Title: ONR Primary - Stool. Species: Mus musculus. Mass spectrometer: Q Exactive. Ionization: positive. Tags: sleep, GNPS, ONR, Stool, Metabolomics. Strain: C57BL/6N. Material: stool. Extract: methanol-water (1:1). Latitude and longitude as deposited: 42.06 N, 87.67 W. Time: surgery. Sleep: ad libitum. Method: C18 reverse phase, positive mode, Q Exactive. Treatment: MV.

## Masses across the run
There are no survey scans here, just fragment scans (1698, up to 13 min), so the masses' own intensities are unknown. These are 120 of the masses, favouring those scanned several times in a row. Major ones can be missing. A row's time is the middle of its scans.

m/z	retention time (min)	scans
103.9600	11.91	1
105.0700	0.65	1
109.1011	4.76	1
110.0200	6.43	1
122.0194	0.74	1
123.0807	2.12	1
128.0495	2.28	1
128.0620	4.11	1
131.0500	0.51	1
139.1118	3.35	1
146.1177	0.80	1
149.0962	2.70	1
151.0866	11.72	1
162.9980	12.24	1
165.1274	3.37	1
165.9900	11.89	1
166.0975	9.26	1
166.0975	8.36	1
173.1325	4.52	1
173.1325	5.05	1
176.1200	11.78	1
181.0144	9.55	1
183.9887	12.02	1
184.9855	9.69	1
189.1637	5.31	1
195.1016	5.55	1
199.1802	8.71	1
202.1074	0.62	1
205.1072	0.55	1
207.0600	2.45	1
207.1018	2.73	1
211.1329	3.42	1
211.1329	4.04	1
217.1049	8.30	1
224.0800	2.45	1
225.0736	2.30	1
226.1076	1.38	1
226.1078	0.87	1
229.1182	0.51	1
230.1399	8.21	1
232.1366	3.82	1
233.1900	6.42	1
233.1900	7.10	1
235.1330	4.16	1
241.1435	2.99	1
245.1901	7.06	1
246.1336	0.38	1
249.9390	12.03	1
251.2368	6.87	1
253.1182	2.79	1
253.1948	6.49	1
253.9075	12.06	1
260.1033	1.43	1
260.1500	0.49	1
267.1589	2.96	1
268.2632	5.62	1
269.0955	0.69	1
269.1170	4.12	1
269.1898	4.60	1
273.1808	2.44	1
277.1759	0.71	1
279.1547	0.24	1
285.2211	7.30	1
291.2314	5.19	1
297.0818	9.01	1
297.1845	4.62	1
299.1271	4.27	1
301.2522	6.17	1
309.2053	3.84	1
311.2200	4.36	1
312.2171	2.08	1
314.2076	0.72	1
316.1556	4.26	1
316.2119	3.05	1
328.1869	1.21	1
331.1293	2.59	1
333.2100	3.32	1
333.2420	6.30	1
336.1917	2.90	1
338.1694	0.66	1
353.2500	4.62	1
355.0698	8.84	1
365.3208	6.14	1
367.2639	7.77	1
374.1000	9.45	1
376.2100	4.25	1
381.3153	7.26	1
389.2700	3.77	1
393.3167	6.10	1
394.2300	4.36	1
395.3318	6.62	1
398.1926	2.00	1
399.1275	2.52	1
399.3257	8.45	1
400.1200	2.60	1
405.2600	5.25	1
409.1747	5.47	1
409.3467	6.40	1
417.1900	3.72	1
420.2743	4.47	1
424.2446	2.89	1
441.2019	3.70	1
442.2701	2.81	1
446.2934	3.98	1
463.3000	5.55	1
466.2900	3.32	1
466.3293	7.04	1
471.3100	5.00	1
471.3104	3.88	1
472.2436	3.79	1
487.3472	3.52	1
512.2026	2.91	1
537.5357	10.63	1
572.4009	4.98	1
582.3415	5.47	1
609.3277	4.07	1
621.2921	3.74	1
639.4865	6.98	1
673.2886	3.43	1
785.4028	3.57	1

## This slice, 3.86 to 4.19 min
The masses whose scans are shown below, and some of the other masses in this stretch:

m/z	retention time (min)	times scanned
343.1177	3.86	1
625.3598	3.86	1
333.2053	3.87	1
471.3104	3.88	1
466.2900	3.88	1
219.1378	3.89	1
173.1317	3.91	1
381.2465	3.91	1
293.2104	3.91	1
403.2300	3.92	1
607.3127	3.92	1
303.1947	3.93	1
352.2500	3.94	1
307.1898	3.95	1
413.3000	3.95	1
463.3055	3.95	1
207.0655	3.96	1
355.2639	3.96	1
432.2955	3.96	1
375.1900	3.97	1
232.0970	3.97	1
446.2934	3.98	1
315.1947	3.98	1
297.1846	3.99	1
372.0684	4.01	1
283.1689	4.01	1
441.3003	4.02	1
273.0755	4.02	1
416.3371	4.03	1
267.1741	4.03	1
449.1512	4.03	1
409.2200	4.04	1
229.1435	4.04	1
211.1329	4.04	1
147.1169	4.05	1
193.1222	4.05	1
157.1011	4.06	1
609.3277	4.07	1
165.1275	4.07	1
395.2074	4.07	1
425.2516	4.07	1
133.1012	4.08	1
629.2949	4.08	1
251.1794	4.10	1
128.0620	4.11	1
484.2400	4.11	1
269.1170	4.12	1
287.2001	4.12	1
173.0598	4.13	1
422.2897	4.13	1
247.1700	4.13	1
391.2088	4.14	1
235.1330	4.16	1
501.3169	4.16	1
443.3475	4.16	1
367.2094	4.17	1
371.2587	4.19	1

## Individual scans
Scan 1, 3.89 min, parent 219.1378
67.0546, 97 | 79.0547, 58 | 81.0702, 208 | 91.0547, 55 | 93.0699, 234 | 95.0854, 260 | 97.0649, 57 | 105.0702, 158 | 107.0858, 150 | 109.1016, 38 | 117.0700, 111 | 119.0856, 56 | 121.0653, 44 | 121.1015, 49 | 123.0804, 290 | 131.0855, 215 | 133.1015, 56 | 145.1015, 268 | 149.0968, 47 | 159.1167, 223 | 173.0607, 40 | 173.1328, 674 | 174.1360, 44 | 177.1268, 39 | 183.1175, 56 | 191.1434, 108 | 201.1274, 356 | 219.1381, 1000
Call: The ion is C14H19O2+.
Assigned peaks:
  67.0546 C5H7+
  79.0547 C6H7+
  81.0702 C6H9+
  91.0547 C7H7+
  93.0699 C7H9+
  95.0854 C7H11+
  97.0649 C6H9O+
  105.0702 C8H9+
  107.0858 C8H11+
  109.1016 C8H13+
  117.0700 C9H9+
  119.0856 C9H11+
  121.0653 C8H9O+ (loss of C6H10O)
  121.1015 C9H13+ (loss of C5H6O2)
  123.0804 C8H11O+ (loss of C6H8O)
  131.0855 C10H11+ (loss of C4H8O2)
  133.1015 C10H13+ (loss of C4H6O2)
  145.1015 C11H13+ (loss of C3H6O2)
  149.0968 C10H13O+ (loss of C4H6O)
  159.1167 C12H15+ (loss of C2H4O2)
  173.1328 C13H17+ (loss of CH2O2)
  177.1268 C12H17O+ (loss of C2H2O)
  183.1175 C14H15+ (loss of 2 H2O)
  191.1434 C13H19O+ (loss of CO)
  201.1274 C14H17O+ (loss of H2O)
  219.1381 C14H19O2+ (precursor)

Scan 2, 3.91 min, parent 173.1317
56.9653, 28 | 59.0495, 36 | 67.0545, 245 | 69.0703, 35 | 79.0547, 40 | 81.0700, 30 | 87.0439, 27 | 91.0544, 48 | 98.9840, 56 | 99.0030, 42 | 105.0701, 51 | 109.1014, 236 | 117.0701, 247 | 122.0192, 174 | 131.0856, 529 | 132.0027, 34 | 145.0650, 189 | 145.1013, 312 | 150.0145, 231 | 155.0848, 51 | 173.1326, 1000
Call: The ion is C13H17+.
Assigned peaks:
  67.0545 C5H7+
  69.0703 C5H9+
  79.0547 C6H7+ (loss of C7H10)
  81.0700 C6H9+ (loss of C7H8)
  91.0544 C7H7+ (loss of C6H10)
  105.0701 C8H9+ (loss of C5H8)
  109.1014 C8H13+ (loss of C5H4)
  117.0701 C9H9+ (loss of C4H8)
  131.0856 C10H11+ (loss of C3H6)
  145.1013 C11H13+ (loss of C2H4)
  173.1326 C13H17+ (precursor)

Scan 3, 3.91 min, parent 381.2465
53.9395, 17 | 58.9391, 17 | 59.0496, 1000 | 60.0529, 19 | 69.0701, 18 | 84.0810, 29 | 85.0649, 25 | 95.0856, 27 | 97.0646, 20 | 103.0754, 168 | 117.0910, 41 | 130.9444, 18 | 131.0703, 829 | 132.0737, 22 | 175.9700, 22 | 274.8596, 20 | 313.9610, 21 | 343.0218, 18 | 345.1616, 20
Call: C18H37O8+; most likely C18H36O8 as [M+H]+. No structure assigned. Likely class: Organooxygen compounds.
Possible structures for C18H36O8 [M+H]+ (probability):
  CC(O)COC(C)COC(C)COC(C)COC(C)COC(C)C(=O)O (in silico) 0.18
  CC(O)COC(C)COC(C)COC(C)C(=O)OC(C)COC(C)CO 0.05
  CC(O)COC(C)COC(C)COC(C)COC(C)COCCC(=O)O 0.03
  something else 0.74
Assigned peaks:
  59.0496 C3H7O+
  103.0754 C5H11O2+
  117.0910 C6H13O2+
  131.0703 C6H11O3+

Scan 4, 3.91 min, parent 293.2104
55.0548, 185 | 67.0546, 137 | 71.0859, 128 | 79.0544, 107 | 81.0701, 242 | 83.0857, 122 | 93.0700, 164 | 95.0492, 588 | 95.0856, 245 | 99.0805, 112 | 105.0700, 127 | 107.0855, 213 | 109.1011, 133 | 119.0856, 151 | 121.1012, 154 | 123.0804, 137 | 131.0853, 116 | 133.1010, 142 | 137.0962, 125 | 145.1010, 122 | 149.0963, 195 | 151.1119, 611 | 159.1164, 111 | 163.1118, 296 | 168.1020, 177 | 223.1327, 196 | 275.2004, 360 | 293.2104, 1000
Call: The ion is C18H29O3+.
Assigned peaks:
  55.0548 C4H7+
  67.0546 C5H7+
  71.0859 C5H11+
  79.0544 C6H7+
  81.0701 C6H9+
  83.0857 C6H11+
  93.0700 C7H9+
  95.0492 C6H7O+
  95.0856 C7H11+
  99.0805 C6H11O+
  105.0700 C8H9+
  107.0855 C8H11+
  109.1011 C8H13+
  119.0856 C9H11+
  121.1012 C9H13+
  123.0804 C8H11O+
  131.0853 C10H11+
  133.1010 C10H13+
  137.0962 C9H13O+
  145.1010 C11H13+
  149.0963 C10H13O+
  151.1119 C10H15O+
  159.1164 C12H15+
  163.1118 C11H15O+
  223.1327 C13H19O3+ (loss of C5H10)
  275.2004 C18H27O2+ (loss of H2O)
  293.2104 C18H29O3+ (precursor)

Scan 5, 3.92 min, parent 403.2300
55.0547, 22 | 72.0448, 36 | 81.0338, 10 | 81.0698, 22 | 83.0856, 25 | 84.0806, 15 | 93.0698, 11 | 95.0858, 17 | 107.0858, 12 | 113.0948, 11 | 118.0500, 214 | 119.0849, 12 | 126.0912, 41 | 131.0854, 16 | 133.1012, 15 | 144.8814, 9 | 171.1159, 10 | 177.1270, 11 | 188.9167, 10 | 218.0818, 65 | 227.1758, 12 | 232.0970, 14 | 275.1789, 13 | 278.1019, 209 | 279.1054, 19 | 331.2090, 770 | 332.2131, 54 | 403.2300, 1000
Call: Appears at about the same time as scan 3, and together they fit one molecule, C18H36O8, as [M+H]+ there and [M+Na]+ here. That would make the ion C18H36NaO8+.
Assigned peaks:
  331.2090 C15H32NaO6+ (loss of C3H4O2)
  403.2300 C18H36NaO8+ (precursor)

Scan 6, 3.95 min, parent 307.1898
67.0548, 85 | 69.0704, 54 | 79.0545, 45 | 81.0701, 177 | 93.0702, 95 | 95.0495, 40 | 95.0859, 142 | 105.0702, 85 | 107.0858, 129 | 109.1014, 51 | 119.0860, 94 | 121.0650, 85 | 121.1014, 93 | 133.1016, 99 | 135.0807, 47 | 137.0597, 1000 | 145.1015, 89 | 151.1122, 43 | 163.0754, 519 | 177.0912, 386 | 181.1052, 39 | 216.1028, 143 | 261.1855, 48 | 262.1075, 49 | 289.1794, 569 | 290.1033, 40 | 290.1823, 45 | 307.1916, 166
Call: The ion is C18H27O4+.
Assigned peaks:
  67.0548 C5H7+
  69.0704 C5H9+
  79.0545 C6H7+
  81.0701 C6H9+
  93.0702 C7H9+
  95.0859 C7H11+
  105.0702 C8H9+
  107.0858 C8H11+
  109.1014 C8H13+
  119.0860 C9H11+
  121.0650 C8H9O+
  121.1014 C9H13+
  133.1016 C10H13+
  135.0807 C9H11O+
  137.0597 C8H9O2+
  145.1015 C11H13+
  151.1122 C10H15O+
  163.0754 C10H11O2+
  177.0912 C11H13O2+
  261.1855 C17H25O2+ (loss of CH2O2)
  289.1794 C18H25O3+ (loss of H2O)
  307.1916 C18H27O4+ (precursor)

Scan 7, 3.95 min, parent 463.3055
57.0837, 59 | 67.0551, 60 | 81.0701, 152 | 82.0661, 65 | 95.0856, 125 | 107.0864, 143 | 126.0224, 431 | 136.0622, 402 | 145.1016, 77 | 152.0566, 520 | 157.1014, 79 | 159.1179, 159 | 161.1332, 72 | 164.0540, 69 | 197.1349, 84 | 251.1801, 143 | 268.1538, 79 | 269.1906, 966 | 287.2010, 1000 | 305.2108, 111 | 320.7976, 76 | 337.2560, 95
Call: The ion is C27H43O6+.
Possible structures for C27H42O6 [M+H]+ (probability):
  CC1COC2(OC3CC4C5CC=C6CC(O)CC(O)C6(C)C5CCC4(C)C3C2C)C(O)C1O 0.13
  something else 0.87
Assigned peaks:
  67.0551 C5H7+
  81.0701 C6H9+
  95.0856 C7H11+
  107.0864 C8H11+
  145.1016 C11H13+
  157.1014 C12H13+
  159.1179 C12H15+
  161.1332 C12H17+
  251.1801 C19H23+
  269.1906 C19H25O+
  287.2010 C19H27O2+
  305.2108 C19H29O3+

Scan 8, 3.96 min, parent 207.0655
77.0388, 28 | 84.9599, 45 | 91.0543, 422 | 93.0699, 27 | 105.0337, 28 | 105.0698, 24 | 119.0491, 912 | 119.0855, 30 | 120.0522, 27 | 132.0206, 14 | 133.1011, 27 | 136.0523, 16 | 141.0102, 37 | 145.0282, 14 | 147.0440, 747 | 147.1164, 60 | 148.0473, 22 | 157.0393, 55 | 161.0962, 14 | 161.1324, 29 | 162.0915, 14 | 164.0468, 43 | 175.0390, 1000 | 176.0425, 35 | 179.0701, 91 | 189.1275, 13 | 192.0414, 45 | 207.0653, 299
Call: [M+H-H2O]+ of Sinapic acid (C11H12O5); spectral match. COc1cc(C=CC(=O)O)cc(OC)c1O. Class: Phenylpropanoids and polyketides > Cinnamic acids and derivatives.
Assigned peaks:
  77.0388 C6H5+ phenyl
  91.0543 C7H7+ benzyl/tropylium
  105.0337 C7H5O+
  119.0491 C8H7O+ (loss of C3H4O3)
  145.0282 C9H5O2+ (loss of C2H6O2)
  147.0440 C9H7O2+ coumaroyl acylium
  175.0390 C10H7O3+ (loss of CH4O)
  179.0701 C10H11O3+ (loss of CO)
  207.0653 C11H11O4+ (precursor)

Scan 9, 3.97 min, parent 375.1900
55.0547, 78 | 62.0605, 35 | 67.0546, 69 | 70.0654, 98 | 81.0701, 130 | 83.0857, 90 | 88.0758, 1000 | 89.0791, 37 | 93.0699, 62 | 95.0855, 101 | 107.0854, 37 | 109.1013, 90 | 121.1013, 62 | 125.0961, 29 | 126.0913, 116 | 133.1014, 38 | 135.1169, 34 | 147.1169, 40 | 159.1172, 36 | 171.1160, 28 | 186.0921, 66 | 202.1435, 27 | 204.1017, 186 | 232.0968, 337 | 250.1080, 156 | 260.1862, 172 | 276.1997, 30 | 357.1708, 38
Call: By mass alone: 126.0913 C7H12NO+, 121.1013 C9H13+, 109.1013 C8H13+, 95.0855 C7H11+, 93.0699 C7H9+, 88.0758 C4H10NO+, 83.0857 C6H11+, 81.0701 C6H9+, 70.0654 C4H8N+, 67.0546 C5H7+, 55.0547 C4H7+. Formula: undetermined. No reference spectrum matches.

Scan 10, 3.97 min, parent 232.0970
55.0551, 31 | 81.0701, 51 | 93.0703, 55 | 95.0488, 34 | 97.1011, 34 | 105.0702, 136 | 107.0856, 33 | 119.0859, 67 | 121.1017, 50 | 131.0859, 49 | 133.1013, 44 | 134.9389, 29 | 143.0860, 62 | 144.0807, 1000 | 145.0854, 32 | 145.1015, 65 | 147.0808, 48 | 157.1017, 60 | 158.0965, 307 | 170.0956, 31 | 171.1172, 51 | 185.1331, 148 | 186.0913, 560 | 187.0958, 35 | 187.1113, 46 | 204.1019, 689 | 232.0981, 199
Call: The ion is C13H14NO3+.
Assigned peaks:
  81.0701 C6H9+
  93.0703 C7H9+
  105.0702 C8H9+
  119.0859 C9H11+
  131.0859 C10H11+
  133.1013 C10H13+ (loss of C3HNO3)
  143.0860 C11H11+ (loss of C2H3NO3)
  144.0807 C10H10N+ (loss of C3H4O3)
  145.1015 C11H13+ (loss of C2HNO3)
  147.0808 C10H11O+ (loss of C3H3NO2)
  157.1017 C12H13+ (loss of CHNO3)
  158.0965 C11H12N+ (loss of C2H2O3)
  186.0913 C12H12NO+ (loss of CH2O2)
  204.1019 C12H14NO2+ (loss of CO)
  232.0981 C13H14NO3+ (precursor)

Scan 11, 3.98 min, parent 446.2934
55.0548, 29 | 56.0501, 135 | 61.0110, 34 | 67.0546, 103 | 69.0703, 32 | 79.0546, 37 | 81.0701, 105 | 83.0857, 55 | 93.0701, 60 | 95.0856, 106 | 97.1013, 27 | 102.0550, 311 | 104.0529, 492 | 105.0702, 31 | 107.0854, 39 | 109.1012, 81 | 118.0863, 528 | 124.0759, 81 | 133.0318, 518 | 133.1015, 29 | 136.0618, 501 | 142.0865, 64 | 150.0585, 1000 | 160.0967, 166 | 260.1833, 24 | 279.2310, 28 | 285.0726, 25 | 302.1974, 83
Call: C23H44NO5S+; most likely C23H43NO5S as [M+H]+. No structure assigned. Likely class: Carboxylic acids and derivatives.
Assigned peaks:
  56.0501 C3H6N+
  67.0546 C5H7+
  81.0701 C6H9+
  83.0857 C6H11+
  93.0701 C7H9+
  95.0856 C7H11+
  102.0550 C4H8NO2+
  104.0529 C4H10NS+
  109.1012 C8H13+
  118.0863 C5H12NO2+
  124.0759 C7H10NO+
  133.0318 C5H9O2S+
  142.0865 C7H12NO2+
  150.0585 C5H12NO2S+
  160.0967 C7H14NO3+
  302.1974 C15H28NO5+

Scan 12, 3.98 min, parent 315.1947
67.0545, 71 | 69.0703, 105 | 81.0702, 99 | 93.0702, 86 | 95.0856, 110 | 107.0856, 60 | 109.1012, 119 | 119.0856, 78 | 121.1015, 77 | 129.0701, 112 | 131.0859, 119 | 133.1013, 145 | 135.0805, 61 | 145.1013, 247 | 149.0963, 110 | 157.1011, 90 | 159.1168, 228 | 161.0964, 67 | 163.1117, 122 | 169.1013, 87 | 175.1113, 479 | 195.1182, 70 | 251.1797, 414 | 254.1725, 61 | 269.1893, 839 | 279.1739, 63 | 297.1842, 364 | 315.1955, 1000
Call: The ion is C20H27O3+.
Assigned peaks:
  67.0545 C5H7+
  69.0703 C5H9+
  81.0702 C6H9+
  93.0702 C7H9+
  95.0856 C7H11+
  107.0856 C8H11+
  109.1012 C8H13+
  119.0856 C9H11+
  121.1015 C9H13+
  129.0701 C10H9+
  131.0859 C10H11+
  133.1013 C10H13+
  135.0805 C9H11O+
  145.1013 C11H13+
  149.0963 C10H13O+
  157.1011 C12H13+
  159.1168 C12H15+
  161.0964 C11H13O+
  163.1117 C11H15O+
  169.1013 C13H13+
  175.1113 C12H15O+
  251.1797 C19H23+ (loss of CH2O2 + H2O)
  269.1893 C19H25O+ (loss of CH2O2)
  279.1739 C20H23O+ (loss of 2 H2O)
  297.1842 C20H25O2+ (loss of H2O)
  315.1955 C20H27O3+ (precursor)

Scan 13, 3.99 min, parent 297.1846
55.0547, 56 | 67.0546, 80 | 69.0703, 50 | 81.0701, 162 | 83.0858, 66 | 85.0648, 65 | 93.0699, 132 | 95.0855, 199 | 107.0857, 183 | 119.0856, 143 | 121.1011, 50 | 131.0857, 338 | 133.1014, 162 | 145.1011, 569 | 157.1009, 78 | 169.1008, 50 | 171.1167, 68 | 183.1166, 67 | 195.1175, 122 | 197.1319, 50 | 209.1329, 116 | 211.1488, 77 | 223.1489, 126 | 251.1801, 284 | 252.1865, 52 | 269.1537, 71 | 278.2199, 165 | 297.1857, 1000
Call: The ion is C20H25O2+.
Assigned peaks:
  55.0547 C4H7+
  67.0546 C5H7+
  69.0703 C5H9+
  81.0701 C6H9+
  83.0858 C6H11+
  85.0648 C5H9O+
  93.0699 C7H9+
  95.0855 C7H11+
  107.0857 C8H11+
  119.0856 C9H11+
  121.1011 C9H13+
  131.0857 C10H11+
  133.1014 C10H13+
  145.1011 C11H13+
  157.1009 C12H13+
  169.1008 C13H13+
  171.1167 C13H15+
  183.1166 C14H15+
  195.1175 C15H15+
  197.1319 C15H17+
  209.1329 C16H17+ (loss of C4H8O2)
  211.1488 C16H19+ (loss of C4H6O2)
  223.1489 C17H19+ (loss of C3H6O2)
  251.1801 C19H23+ (loss of CH2O2)
  269.1537 C18H21O2+ (loss of C2H4)
  297.1857 C20H25O2+ (precursor)

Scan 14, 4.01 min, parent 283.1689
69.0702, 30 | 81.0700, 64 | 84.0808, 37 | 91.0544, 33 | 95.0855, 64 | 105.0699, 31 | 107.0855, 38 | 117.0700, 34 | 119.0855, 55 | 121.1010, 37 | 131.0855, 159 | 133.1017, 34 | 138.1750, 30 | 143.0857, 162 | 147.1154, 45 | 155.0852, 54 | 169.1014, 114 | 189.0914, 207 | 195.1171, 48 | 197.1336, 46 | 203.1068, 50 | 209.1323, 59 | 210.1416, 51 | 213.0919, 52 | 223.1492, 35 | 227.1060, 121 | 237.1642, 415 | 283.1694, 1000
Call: The ion is C19H23O2+.
Assigned peaks:
  69.0702 C5H9+
  81.0700 C6H9+
  91.0544 C7H7+
  95.0855 C7H11+
  105.0699 C8H9+
  107.0855 C8H11+
  117.0700 C9H9+
  119.0855 C9H11+
  121.1010 C9H13+
  131.0855 C10H11+
  133.1017 C10H13+
  143.0857 C11H11+
  155.0852 C12H11+
  169.1014 C13H13+
  189.0914 C12H13O2+ (loss of C7H10)
  195.1171 C15H15+ (loss of C4H8O2)
  197.1336 C15H17+ (loss of C4H6O2)
  203.1068 C13H15O2+ (loss of C6H8)
  209.1323 C16H17+ (loss of C3H6O2)
  213.0919 C14H13O2+ (loss of C5H10)
  223.1492 C17H19+ (loss of C2H4O2)
  227.1060 C15H15O2+ (loss of C4H8)
  237.1642 C18H21+ (loss of CH2O2)
  283.1694 C19H23O2+ (precursor)

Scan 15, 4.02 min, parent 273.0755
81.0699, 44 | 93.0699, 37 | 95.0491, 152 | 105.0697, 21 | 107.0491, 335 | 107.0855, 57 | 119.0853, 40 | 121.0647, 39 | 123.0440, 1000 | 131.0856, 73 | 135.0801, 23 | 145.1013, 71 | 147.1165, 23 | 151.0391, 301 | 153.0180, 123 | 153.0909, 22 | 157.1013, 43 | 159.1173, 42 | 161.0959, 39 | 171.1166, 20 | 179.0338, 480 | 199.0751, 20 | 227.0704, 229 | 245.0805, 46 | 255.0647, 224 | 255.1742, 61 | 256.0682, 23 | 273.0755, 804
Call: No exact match. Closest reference: Dihydrodaidzein, O=C1c2ccc(O)cc2OCC1c1ccc(O)cc1 ([M+H]+ 257.0808), shifted by +15.9949 (+O). Ion C15H13O5+, neutral C15H12O5. Treat the relationship as a lead only.
Assigned peaks:
  93.0699 C7H9+
  95.0491 C6H7O+
  107.0491 C7H7O+
  121.0647 C8H9O+
  123.0440 C7H7O2+
  151.0391 C8H7O3+
  153.0180 C7H5O4+
  179.0338 C9H7O4+ (loss of C6H6O)
  199.0751 C13H11O2+ (loss of C2H2O3)
  227.0704 C14H11O3+ (loss of CH2O2)
  245.0805 C14H13O4+ (loss of CO)
  255.0647 C15H11O4+ (loss of H2O)
  273.0755 C15H13O5+ (precursor)

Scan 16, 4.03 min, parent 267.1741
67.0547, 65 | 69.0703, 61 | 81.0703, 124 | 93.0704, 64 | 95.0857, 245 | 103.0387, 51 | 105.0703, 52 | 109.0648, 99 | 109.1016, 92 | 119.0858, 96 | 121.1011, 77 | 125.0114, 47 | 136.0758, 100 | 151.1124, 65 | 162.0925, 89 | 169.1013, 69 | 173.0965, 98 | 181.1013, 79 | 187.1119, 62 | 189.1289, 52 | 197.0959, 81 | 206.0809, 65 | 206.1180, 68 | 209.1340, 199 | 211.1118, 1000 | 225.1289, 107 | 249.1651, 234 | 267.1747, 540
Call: The ion is C19H23O+.
Possible structures for C19H24O2 [M+H-H2O]+ (probability):
  Methyltrienolone, CC1(O)CCC2C3CCC4=CC(=O)CCC4=C3C=CC21C 0.39
  CC(=O)c1ccc2c(c1)CCC1C(C)(CO)C=CCC21C (in silico) 0.05
  CC(=O)c1ccc2c(c1)C=C1CCC(O)C(C)(C)C1CC2 0.03
  something else 0.53
Assigned peaks:
  67.0547 C5H7+
  69.0703 C5H9+
  81.0703 C6H9+
  93.0704 C7H9+
  95.0857 C7H11+
  105.0703 C8H9+
  109.0648 C7H9O+
  109.1016 C8H13+
  119.0858 C9H11+
  121.1011 C9H13+
  151.1124 C10H15O+
  169.1013 C13H13+ (loss of C6H10O)
  173.0965 C12H13O+ (loss of C7H10)
  181.1013 C14H13+ (loss of C5H10O)
  187.1119 C13H15O+ (loss of C6H8)
  197.0959 C14H13O+ (loss of C5H10)
  211.1118 C15H15O+ (loss of C4H8)
  267.1747 C19H23O+ (precursor)

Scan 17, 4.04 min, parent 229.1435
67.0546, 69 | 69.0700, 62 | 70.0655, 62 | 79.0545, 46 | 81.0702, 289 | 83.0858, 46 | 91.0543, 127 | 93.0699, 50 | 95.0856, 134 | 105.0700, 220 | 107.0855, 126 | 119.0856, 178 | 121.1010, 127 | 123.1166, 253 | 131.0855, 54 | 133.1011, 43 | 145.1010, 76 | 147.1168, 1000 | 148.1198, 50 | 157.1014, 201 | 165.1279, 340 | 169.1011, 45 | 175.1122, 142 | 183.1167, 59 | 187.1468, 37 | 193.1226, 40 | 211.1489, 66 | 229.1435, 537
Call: [M+H]+ of C12H20O4. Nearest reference: FA 12:2;O2; the fit is partial. (fatty acid).
Assigned peaks:
  67.0546 C5H7+
  69.0700 C5H9+
  79.0545 C6H7+
  81.0702 C6H9+
  83.0858 C6H11+
  91.0543 C7H7+
  93.0699 C7H9+
  95.0856 C7H11+
  105.0700 C8H9+
  107.0855 C8H11+
  119.0856 C9H11+
  121.1010 C9H13+
  123.1166 C9H15+
  131.0855 C10H11+
  133.1011 C10H13+
  147.1168 C11H15+
  157.1014 C12H13+
  165.1279 C11H17O+ (loss of CH2O2 + H2O)
  175.1122 C12H15O+ (loss of 3 H2O)
  193.1226 C12H17O2+ (loss of 2 H2O)
  229.1435 C12H21O4+ (precursor)

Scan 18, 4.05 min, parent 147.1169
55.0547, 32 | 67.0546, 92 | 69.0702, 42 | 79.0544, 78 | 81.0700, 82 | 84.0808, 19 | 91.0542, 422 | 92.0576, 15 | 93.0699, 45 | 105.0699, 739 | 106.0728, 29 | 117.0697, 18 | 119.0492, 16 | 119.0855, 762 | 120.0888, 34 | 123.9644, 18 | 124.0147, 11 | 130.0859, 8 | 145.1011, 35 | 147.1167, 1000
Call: The ion is C11H15+. Possibly formed in the source.
Assigned peaks:
  55.0547 C4H7+ (loss of C7H8)
  67.0546 C5H7+ (loss of C6H8)
  69.0702 C5H9+ (loss of C6H6)
  79.0544 C6H7+ (loss of C5H8)
  81.0700 C6H9+ (loss of C5H6)
  91.0542 C7H7+ (loss of C4H8)
  93.0699 C7H9+ (loss of C4H6)
  105.0699 C8H9+ (loss of C3H6)
  119.0855 C9H11+ (loss of C2H4)
  147.1167 C11H15+ (precursor)

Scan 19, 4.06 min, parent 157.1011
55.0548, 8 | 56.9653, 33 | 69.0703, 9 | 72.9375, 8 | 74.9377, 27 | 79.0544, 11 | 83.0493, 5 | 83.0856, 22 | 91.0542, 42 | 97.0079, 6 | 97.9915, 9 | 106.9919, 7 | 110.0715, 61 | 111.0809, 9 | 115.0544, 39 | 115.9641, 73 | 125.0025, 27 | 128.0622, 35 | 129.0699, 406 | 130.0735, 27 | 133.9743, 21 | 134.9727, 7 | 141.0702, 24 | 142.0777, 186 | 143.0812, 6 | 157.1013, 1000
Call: The ion is C12H13+.
Assigned peaks:
  91.0542 C7H7+ (loss of C5H6)
  115.0544 C9H7+ (loss of C3H6)
  129.0699 C10H9+ (loss of C2H4)
  141.0702 C11H9+ (loss of CH4)
  142.0777 C11H10+•
  157.1013 C12H13+ (precursor)

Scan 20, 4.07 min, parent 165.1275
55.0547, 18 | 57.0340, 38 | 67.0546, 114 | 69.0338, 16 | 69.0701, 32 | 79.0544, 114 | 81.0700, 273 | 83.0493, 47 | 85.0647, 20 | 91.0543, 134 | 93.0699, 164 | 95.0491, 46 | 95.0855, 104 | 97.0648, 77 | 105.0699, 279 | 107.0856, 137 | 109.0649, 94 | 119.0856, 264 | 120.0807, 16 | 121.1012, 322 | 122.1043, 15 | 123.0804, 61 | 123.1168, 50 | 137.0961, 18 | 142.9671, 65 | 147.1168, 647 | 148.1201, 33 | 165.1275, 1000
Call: The ion is C11H17O+. Likely class: Organooxygen compounds. Possibly formed in the source.
Assigned peaks:
  57.0340 C3H5O+
  67.0546 C5H7+ (loss of C6H10O)
  69.0701 C5H9+ (loss of C6H8O)
  79.0544 C6H7+ (loss of C5H10O)
  81.0700 C6H9+ (loss of C5H8O)
  83.0493 C5H7O+ (loss of C6H10)
  91.0543 C7H7+ (loss of C4H10O)
  93.0699 C7H9+ (loss of C4H8O)
  95.0491 C6H7O+ (loss of C5H10)
  95.0855 C7H11+ (loss of C4H6O)
  97.0648 C6H9O+ (loss of C5H8)
  105.0699 C8H9+ (loss of C3H8O)
  107.0856 C8H11+ (loss of C3H6O)
  109.0649 C7H9O+ (loss of C4H8)
  119.0856 C9H11+ (loss of C2H6O)
  121.1012 C9H13+ (loss of C2H4O)
  123.0804 C8H11O+ (loss of C3H6)
  123.1168 C9H15+ (loss of C2H2O)
  147.1168 C11H15+ (loss of H2O)
  165.1275 C11H17O+ (precursor)

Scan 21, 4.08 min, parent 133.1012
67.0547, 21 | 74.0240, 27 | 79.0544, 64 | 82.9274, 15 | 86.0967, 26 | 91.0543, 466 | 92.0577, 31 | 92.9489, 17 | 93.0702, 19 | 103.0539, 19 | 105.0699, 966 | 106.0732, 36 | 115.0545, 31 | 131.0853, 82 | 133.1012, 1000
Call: The ion is C10H13+.
Assigned peaks:
  79.0544 C6H7+ (loss of C4H6)
  91.0543 C7H7+ (loss of C3H6)
  105.0699 C8H9+ (loss of C2H4)
  133.1012 C10H13+ (precursor)

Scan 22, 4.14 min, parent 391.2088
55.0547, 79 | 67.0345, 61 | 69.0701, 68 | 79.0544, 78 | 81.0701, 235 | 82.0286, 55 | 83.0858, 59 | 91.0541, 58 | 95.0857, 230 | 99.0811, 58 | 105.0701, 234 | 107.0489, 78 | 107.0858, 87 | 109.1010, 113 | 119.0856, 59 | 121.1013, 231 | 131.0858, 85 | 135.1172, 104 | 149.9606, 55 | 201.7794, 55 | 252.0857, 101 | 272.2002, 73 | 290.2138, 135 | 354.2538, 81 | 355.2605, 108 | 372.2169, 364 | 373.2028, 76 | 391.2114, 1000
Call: Best ion formula, uncertain: C20H32NaO6+.
Assigned peaks:
  55.0547 C4H7+
  69.0701 C5H9+
  79.0544 C6H7+
  81.0701 C6H9+
  83.0858 C6H11+
  91.0541 C7H7+
  95.0857 C7H11+
  99.0811 C6H11O+
  105.0701 C8H9+
  107.0489 C7H7O+
  107.0858 C8H11+
  109.1010 C8H13+
  119.0856 C9H11+
  121.1013 C9H13+
  131.0858 C10H11+
  135.1172 C10H15+
  391.2114 C20H32NaO6+ (precursor)

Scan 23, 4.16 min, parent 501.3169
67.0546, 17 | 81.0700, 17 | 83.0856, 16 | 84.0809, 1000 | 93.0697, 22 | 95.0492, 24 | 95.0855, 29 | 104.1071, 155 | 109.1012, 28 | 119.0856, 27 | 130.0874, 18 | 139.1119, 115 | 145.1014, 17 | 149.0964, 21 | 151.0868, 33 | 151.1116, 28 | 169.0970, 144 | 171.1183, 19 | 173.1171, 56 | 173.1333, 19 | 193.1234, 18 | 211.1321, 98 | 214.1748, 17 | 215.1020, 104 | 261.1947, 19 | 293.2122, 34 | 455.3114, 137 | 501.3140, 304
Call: Best formula C25H44N2O8 as [M+H]+; not identified further.
Assigned peaks:
  84.0809 C5H10N+
  104.1071 C5H14NO+
  139.1119 C9H15O+
  169.0970 C8H13N2O2+
  173.1171 C9H17O3+
  211.1321 C12H19O3+
  215.1020 C9H15N2O4+
  455.3114 C24H43N2O6+ (loss of CH2O2)
  501.3140 C25H45N2O8+ (precursor)

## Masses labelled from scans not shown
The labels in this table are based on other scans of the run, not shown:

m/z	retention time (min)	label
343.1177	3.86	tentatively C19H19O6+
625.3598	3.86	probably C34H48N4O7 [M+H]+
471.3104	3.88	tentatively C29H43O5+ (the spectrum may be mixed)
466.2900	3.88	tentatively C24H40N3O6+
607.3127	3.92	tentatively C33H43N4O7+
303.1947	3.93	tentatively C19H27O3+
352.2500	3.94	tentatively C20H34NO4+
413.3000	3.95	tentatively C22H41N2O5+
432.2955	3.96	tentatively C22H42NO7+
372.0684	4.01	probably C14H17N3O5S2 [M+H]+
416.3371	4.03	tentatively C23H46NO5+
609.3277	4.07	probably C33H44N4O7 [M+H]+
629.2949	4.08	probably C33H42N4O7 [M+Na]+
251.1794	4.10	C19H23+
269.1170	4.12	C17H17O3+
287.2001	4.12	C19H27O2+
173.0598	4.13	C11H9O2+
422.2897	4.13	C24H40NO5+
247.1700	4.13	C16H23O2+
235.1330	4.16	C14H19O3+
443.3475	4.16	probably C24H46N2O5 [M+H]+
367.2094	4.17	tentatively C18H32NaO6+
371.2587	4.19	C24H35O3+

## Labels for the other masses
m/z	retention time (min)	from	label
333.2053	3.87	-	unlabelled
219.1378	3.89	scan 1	C14H19O2+
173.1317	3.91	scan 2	C13H17+
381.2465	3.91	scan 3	probably C18H36O8 [M+H]+
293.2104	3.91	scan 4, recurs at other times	C18H29O3+ (perhaps background, or a peak's tail)
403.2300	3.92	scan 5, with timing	probably [M+Na]+ of the molecule that gives 381.2465 (C18H36O8)
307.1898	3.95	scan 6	C18H27O4+
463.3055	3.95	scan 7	C27H43O6+
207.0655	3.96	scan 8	putatively Sinapic acid, C11H12O5 [M+H-H2O]+
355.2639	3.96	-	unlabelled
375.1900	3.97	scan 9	unlabelled
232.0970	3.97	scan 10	C13H14NO3+
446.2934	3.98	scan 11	probably C23H43NO5S [M+H]+
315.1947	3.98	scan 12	C20H27O3+
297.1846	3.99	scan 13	C20H25O2+
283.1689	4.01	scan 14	C19H23O2+
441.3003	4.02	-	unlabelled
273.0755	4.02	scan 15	probably C15H12O5 [M+H]+
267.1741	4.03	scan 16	C19H23O+
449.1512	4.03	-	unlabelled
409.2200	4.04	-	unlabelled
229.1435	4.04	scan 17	tentatively FA 12:2;O2 or an isomer, C12H20O4 [M+H]+
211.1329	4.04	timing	probably [M+H-H2O]+ of the molecule that gives 229.1435 (tentatively FA 12:2;O2 or an isomer)
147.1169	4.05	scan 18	C11H15+
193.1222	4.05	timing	probably [M+H-2H2O]+ of the molecule that gives 229.1435 (tentatively FA 12:2;O2 or an isomer)
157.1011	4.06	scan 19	C12H13+
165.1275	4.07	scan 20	C11H17O+
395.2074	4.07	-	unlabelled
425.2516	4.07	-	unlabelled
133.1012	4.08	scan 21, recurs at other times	C10H13+ (perhaps background, or a peak's tail)
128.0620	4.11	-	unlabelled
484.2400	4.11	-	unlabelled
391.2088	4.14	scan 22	tentatively C20H32NaO6+
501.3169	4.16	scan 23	probably C25H44N2O8 [M+H]+

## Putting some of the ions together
- At 3.91 min, 2 masses probably come from one molecule, C18H36O8: 381.2465 [M+H]+ and 403.2300 [M+Na]+.
- At 4.04 min, 3 masses probably come from one molecule, tentatively FA 12:2;O2 or an isomer (C12H20O4): 229.1435 [M+H]+, 211.1329 [M+H-H2O]+ and 193.1222 [M+H-2H2O]+.